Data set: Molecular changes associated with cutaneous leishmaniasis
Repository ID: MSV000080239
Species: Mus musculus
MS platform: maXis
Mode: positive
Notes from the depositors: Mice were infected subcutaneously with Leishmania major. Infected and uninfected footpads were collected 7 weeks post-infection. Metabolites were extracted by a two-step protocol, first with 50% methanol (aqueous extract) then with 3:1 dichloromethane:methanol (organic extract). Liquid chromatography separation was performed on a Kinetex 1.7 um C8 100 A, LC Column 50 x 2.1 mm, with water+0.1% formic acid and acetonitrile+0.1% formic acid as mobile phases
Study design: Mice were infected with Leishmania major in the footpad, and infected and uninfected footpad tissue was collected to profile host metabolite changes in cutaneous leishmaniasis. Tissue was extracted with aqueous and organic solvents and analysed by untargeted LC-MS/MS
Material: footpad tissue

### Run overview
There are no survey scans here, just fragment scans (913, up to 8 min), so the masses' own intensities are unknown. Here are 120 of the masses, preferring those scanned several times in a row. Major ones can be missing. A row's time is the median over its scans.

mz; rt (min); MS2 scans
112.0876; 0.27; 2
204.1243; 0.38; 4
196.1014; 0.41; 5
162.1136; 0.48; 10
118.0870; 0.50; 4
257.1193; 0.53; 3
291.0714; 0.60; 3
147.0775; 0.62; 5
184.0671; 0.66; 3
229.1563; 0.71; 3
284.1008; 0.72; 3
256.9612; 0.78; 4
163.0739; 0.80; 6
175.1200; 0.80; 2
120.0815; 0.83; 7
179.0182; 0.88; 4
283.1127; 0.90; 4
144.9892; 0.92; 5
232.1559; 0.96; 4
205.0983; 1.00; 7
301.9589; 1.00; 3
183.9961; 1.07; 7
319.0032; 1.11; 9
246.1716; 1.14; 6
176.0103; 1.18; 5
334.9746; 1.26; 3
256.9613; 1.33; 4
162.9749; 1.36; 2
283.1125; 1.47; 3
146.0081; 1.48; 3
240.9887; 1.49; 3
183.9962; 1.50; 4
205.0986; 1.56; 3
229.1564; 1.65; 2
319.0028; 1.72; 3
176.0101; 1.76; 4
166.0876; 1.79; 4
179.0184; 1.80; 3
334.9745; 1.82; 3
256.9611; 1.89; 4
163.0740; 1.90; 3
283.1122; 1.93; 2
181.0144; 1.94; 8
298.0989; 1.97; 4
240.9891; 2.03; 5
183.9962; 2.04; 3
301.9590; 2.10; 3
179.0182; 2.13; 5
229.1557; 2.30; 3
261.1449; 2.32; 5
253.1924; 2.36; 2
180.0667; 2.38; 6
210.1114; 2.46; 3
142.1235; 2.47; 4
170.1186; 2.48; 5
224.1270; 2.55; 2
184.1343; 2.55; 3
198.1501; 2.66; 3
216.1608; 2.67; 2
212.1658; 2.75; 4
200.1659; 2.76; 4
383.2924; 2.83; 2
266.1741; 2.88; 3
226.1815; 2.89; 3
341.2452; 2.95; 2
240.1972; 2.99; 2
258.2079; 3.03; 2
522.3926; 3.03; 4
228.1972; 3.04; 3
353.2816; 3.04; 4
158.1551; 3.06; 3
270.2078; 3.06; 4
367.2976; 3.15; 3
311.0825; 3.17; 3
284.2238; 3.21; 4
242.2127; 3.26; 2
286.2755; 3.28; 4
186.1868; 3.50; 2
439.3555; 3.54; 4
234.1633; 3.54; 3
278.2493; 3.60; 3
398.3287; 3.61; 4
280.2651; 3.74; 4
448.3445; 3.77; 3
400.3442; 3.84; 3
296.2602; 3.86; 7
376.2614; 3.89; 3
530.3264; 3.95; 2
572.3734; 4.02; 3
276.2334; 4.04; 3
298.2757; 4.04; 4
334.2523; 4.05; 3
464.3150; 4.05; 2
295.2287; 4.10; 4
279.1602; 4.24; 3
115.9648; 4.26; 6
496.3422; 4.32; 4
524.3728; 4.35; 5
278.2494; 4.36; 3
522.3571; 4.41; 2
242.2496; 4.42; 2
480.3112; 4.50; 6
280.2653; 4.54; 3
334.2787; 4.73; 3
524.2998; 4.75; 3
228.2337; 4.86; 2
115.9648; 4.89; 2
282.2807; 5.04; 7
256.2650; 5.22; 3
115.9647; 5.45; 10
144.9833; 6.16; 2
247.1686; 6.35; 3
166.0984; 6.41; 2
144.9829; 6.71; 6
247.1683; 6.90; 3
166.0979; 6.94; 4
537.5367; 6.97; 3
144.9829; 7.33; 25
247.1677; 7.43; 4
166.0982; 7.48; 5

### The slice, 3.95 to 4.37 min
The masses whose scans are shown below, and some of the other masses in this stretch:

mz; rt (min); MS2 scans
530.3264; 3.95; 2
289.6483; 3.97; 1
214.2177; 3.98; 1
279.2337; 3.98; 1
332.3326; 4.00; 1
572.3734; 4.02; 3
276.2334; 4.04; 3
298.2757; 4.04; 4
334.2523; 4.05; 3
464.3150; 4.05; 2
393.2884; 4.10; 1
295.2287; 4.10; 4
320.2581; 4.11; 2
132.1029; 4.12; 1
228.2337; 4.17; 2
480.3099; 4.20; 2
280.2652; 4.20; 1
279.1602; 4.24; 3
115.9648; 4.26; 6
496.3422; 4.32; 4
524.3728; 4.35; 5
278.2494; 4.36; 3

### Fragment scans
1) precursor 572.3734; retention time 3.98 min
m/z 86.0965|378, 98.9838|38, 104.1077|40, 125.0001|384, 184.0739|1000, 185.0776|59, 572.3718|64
lysophosphatidylcholine; LPC 22:4; C30H54NO7P; [M+H]+.
Peaks: 572.3718 C30H55NO7P+ precursor; 184.0739 C5H15NO4P+; 125.0001 C2H6O4P+; 86.0965 C5H12N+

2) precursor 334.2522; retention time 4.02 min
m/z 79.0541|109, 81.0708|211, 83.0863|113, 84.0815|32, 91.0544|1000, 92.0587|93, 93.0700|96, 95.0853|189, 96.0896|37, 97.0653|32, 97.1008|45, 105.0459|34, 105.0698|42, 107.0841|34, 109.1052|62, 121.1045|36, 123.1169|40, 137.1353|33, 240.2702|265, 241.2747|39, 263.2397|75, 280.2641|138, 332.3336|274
Low-mass fragments fit 83.0863 C6H11+, 81.0708 C6H9+.

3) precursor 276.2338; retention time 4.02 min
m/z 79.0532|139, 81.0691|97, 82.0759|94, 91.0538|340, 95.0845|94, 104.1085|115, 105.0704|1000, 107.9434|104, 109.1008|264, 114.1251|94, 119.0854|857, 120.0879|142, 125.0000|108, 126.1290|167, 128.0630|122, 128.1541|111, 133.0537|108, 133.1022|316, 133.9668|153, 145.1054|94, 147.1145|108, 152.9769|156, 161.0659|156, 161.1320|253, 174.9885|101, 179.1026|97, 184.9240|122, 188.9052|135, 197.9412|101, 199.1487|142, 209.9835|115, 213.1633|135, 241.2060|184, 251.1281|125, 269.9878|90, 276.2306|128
Tentative composition C18H30NO+. Estimated probability 0.54.
Peaks: 276.2306 C18H30NO+ precursor; 213.1633 C16H21+; 199.1487 C15H19+; 161.1320 C12H17+; 133.1022 C10H13+; 126.1290 C8H16N+; 119.0854 C9H11+; 109.1008 C8H13+; 105.0704 C8H9+; 104.1085 C5H14NO+; 95.0845 C7H11+; 91.0538 C7H7+; 81.0691 C6H9+; 79.0532 C6H7+
Structure candidates, most likely first: 0.16 CC1=CC(C)C2COC(C3=CCC[N+](C)(C)C3)C1C2C as [M]+; 0.05 Corydendramine B, CCC=CC=CCCC=CC=CC1CCC(O)C(C)N1 as [M+H]+; 0.05 Corydendramine A, CCC=CCCC=CC=CC=CC1CCC(O)C(C)N1 as [M+H]+; 0.74 something else

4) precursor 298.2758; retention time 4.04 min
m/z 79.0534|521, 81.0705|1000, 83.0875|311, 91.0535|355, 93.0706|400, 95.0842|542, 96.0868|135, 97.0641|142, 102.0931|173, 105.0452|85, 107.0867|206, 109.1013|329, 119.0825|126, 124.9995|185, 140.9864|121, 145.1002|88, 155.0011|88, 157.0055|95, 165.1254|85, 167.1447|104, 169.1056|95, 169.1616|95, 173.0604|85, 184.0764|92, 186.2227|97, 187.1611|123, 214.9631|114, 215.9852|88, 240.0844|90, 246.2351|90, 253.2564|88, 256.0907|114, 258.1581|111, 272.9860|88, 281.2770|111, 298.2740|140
Composition C18H36NO2+; not identified further. Estimated probability 0.99.
Peaks: 298.2740 C18H36NO2+ precursor; 186.2227 C12H28N+; 167.1447 C11H19O+; 145.1002 C11H13+; 109.1013 C8H13+; 107.0867 C8H11+; 102.0931 C5H12NO+; 97.0641 C6H9O+; 95.0842 C7H11+; 93.0706 C7H9+; 91.0535 C7H7+; 81.0705 C6H9+; 79.0534 C6H7+

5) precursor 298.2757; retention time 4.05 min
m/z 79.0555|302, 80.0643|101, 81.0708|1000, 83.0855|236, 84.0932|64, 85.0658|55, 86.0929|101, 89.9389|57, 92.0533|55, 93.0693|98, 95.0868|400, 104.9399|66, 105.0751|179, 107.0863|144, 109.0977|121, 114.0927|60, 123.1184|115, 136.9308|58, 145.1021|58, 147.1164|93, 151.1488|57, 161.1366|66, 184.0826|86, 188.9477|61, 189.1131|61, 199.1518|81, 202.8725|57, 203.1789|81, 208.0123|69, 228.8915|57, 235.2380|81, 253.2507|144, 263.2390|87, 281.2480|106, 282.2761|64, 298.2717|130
Composition C18H36NO2+; not identified further. Estimated probability 0.99.
Peaks: 298.2717 C18H36NO2+ precursor; 281.2480 C18H33O2+; 263.2390 C18H31O+; 253.2507 C17H33O+; 203.1789 C15H23+; 151.1488 C11H19+; 147.1164 C11H15+; 145.1021 C11H13+; 123.1184 C9H15+; 114.0927 C6H12NO+; 107.0863 C8H11+; 95.0868 C7H11+; 93.0693 C7H9+; 85.0658 C5H9O+; 83.0855 C6H11+; 81.0708 C6H9+; 79.0555 C6H7+

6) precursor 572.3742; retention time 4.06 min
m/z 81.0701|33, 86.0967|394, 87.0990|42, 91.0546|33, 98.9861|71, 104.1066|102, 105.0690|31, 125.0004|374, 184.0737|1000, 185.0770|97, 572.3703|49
[M+H]+ of LPC 22:4, C30H54NO7P (rule-based lipid annotation).
Peaks: 572.3703 C30H55NO7P+ precursor; 184.0737 C5H15NO4P+; 125.0004 C2H6O4P+; 104.1066 C5H14NO+; 86.0967 C5H12N+

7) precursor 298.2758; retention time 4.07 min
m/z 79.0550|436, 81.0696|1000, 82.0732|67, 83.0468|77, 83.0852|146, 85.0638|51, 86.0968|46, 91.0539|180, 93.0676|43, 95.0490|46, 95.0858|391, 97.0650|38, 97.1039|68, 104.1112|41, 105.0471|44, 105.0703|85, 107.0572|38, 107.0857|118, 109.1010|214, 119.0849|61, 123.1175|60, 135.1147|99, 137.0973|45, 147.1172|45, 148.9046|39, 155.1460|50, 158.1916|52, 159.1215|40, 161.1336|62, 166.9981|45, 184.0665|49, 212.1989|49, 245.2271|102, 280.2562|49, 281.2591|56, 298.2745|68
Composition C18H36NO2+; not identified further. Estimated probability 1.00.
Peaks: 298.2745 C18H36NO2+ precursor; 245.2271 C18H29+; 161.1336 C12H17+; 158.1916 C10H24N+; 147.1172 C11H15+; 137.0973 C9H13O+; 123.1175 C9H15+; 119.0849 C9H11+; 109.1010 C8H13+; 107.0857 C8H11+; 105.0703 C8H9+; 95.0858 C7H11+; 95.0490 C6H7O+; 91.0539 C7H7+; 86.0968 C5H12N+; 85.0638 C5H9O+; 83.0852 C6H11+; 81.0696 C6H9+; 79.0550 C6H7+

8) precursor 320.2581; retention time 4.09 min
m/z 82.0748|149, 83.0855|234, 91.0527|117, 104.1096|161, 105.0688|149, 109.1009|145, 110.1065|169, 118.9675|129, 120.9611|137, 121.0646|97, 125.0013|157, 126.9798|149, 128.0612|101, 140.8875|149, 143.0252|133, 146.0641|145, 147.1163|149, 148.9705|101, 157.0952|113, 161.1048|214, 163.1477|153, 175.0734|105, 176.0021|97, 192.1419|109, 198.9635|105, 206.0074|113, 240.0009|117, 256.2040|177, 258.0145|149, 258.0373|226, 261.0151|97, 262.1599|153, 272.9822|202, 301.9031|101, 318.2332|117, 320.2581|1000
Composition C18H35NNaO2+; not identified further. Another ion of the same compound would help confirm this. Some main peaks are unassigned, so the spectrum may be mixed.

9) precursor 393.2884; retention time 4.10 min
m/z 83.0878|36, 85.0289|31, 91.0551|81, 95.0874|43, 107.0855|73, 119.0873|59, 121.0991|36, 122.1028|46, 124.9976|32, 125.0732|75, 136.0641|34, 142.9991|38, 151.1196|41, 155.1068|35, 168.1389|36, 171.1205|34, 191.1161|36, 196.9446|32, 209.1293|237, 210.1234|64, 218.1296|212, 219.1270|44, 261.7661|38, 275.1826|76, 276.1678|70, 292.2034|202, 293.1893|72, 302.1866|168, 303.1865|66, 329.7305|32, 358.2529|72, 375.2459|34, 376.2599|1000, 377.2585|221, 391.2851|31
Tentatively CC(C)(C)C(=O)Nc1cc(NC(=O)C(C)(C)C)cc(NC(=O)C(C)(C)C)c1 (C21H33N3O3, [M+NH4]+). Estimated probability 0.61. Likely class: Benzene and substituted derivatives. A better scan would help confirm this.
Peaks: 377.2585 C20H33N4O3+; 376.2599 C21H34N3O3+; 358.2529 C21H32N3O2+; 292.2034 C16H26N3O2+; 218.1296 C12H16N3O+; 210.1234 C10H16N3O2+; 209.1293 C11H17N2O2+; 151.1196 C4H15N4O2+; 119.0873 C9H11+; 107.0855 C8H11+; 91.0551 C7H7+
Structure candidates for C21H33N3O3 [M+NH4]+, most likely first: 0.61 CC(C)(C)C(=O)Nc1cc(NC(=O)C(C)(C)C)cc(NC(=O)C(C)(C)C)c1; 0.04 N-[3,5-bis(2-methylbutanoylamino)phenyl]-2-methylbutanamide, CCC(C)C(=O)Nc1cc(NC(=O)C(C)CC)cc(NC(=O)C(C)CC)c1; 0.35 something else

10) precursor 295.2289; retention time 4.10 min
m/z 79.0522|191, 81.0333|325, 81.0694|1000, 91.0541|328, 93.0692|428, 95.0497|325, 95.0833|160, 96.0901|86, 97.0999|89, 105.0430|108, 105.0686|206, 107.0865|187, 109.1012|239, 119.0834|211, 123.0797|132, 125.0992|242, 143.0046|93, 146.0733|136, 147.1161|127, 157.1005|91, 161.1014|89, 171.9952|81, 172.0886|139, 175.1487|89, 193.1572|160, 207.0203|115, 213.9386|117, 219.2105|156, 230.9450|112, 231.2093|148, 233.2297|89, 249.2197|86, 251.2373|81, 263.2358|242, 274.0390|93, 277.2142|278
Composition C18H31O3+; not identified further. Estimated probability 0.99.
Peaks: 277.2142 C18H29O2+; 251.2373 C17H31O+; 249.2197 C17H29O+; 231.2093 C17H27+; 219.2105 C16H27+; 193.1572 C13H21O+; 175.1487 C13H19+; 157.1005 C12H13+; 147.1161 C11H15+; 123.0797 C8H11O+; 109.1012 C8H13+; 107.0865 C8H11+; 105.0686 C8H9+; 97.0999 C7H13+; 95.0497 C6H7O+; 93.0692 C7H9+; 91.0541 C7H7+; 81.0694 C6H9+; 81.0333 C5H5O+

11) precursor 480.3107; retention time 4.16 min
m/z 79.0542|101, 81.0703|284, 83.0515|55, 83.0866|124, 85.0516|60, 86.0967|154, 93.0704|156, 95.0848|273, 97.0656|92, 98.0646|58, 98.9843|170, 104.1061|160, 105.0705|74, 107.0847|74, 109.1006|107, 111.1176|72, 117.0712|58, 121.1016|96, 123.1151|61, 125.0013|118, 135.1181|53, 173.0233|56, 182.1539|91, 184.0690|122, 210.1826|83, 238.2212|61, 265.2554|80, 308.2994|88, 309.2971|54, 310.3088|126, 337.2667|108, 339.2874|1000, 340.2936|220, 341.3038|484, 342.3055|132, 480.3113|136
Composition C23H47NO7P+; not identified further. Estimated probability 0.98. Likely class: Glycerophospholipids.
Peaks: 480.3113 C23H47NO7P+ precursor; 341.3038 C21H41O3+; 339.2874 C21H39O3+; 310.3088 C20H40NO+; 265.2554 C18H33O+; 182.1539 C11H20NO+; 135.1181 C10H15+; 125.0013 C2H6O4P+; 121.1016 C9H13+; 117.0712 C9H9+; 111.1176 C8H15+; 109.1006 C8H13+; 107.0847 C8H11+; 105.0705 C8H9+; 104.1061 C5H14NO+; 98.9843 H4O4P+; 97.0656 C6H9O+; 95.0848 C7H11+; 93.0704 C7H9+; 86.0967 C5H12N+; 83.0866 C6H11+; 81.0703 C6H9+; 79.0542 C6H7+

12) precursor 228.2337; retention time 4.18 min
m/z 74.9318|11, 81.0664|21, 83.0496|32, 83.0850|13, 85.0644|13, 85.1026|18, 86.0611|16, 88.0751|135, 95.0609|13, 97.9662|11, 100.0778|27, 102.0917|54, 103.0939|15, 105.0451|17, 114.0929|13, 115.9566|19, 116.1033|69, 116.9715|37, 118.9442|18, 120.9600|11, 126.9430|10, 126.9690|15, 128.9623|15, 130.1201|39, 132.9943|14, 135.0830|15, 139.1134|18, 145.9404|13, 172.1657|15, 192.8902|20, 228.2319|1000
C14H30NO+; most likely C14H29NO as [M+H]+. No structure assigned.

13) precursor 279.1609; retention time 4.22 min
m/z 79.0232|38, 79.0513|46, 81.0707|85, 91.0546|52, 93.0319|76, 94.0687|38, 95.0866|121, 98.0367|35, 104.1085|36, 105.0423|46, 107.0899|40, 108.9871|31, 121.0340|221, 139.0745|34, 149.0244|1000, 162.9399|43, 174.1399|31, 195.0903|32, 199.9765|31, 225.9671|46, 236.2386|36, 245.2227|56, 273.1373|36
C16H23O4+; most likely C16H22O4 as [M+H]+. No structure assigned. Estimated probability 0.95. Likely class: Benzene and substituted derivatives.
Peaks: 149.0244 C8H5O3+; 95.0866 C7H11+; 91.0546 C7H7+; 81.0707 C6H9+
Structure candidates for C16H22O4 [M+H]+, most likely first: 0.10 Dibutyl phthalate, CCCCOC(=O)c1ccccc1C(=O)OCCCC; 0.07 Diisobutyl phthalate, CC(C)COC(=O)c1ccccc1C(=O)OCC(C)C; 0.83 something else

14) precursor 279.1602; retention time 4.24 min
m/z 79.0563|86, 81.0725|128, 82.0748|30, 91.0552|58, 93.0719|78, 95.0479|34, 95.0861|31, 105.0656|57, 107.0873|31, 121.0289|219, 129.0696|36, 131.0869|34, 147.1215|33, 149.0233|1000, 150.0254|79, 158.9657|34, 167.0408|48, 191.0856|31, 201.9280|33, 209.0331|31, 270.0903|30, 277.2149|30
C16H23O4+; most likely C16H22O4 as [M+H]+. No structure assigned. Estimated probability 0.95.
Peaks: 149.0233 C8H5O3+; 121.0289 C7H5O2+; 91.0552 C7H7+
Structure candidates for C16H22O4 [M+H]+, most likely first: 0.10 Octyl hydrogen phthalate, CCCCCCCCOC(=O)c1ccccc1C(=O)O; 0.08 Dibutyl phthalate, CCCCOC(=O)c1ccccc1C(=O)OCCCC; 0.05 Butyl isobutyl phthalate, CCCCOC(=O)c1ccccc1C(=O)OCC(C)C; 0.03 Diisobutyl phthalate, CC(C)COC(=O)c1ccccc1C(=O)OCC(C)C; 0.74 something else

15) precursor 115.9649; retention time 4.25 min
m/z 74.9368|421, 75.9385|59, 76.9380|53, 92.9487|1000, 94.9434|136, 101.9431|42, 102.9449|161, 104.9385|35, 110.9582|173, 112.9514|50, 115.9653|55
Likely inorganic or metal-containing ion. Estimated probability 0.80.

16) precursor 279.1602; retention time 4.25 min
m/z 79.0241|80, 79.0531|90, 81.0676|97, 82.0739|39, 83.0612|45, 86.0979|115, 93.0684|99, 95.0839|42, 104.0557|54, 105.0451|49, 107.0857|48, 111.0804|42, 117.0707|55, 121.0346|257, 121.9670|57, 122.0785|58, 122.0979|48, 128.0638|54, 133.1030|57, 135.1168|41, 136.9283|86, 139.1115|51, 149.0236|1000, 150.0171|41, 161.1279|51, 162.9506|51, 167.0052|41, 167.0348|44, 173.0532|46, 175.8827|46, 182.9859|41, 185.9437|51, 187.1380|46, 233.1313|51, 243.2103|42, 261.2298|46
Low-mass fragments fit 117.0707 C9H9+, 86.0979 C5H12N+.

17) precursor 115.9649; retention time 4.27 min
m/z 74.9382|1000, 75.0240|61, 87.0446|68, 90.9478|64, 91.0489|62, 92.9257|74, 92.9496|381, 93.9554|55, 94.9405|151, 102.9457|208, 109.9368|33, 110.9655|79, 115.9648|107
Likely inorganic or metal-containing ion. Estimated probability 0.80.

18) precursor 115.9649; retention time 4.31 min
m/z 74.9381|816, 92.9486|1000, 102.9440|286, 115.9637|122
Likely inorganic or metal-containing ion. Estimated probability 0.80.

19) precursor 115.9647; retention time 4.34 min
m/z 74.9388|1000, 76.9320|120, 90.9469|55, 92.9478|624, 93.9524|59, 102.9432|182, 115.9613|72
Likely inorganic or metal-containing ion. Estimated probability 0.80.

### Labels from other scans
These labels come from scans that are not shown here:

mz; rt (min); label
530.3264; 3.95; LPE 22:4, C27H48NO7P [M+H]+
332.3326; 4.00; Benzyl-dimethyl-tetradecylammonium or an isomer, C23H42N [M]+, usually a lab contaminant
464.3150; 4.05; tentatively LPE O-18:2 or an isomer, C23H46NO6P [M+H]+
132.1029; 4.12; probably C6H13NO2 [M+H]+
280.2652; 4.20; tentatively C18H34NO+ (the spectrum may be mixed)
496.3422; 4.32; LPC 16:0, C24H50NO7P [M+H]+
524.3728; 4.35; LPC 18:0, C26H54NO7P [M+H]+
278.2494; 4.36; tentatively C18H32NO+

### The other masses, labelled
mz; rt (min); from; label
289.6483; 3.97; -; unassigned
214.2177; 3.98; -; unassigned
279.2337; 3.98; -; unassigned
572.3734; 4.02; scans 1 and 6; LPC 22:4, C30H54NO7P [M+H]+
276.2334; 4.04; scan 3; tentatively C18H30NO+
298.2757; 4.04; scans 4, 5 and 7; C18H36NO2+
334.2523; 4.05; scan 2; unassigned
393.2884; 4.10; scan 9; tentatively CC(C)(C)C(=O)Nc1cc(NC(=O)C(C)(C)C)cc(NC(=O)C(C)(C)C)c1, C21H33N3O3 [M+NH4]+, usually a lab contaminant
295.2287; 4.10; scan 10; C18H31O3+
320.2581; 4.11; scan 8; probably C18H35NNaO2+ (the spectrum may be mixed)
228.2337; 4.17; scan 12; probably C14H29NO [M+H]+
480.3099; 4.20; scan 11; C23H47NO7P+
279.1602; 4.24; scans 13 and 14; probably C16H22O4 [M+H]+
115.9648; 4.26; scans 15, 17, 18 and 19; probably an inorganic or metal-containing ion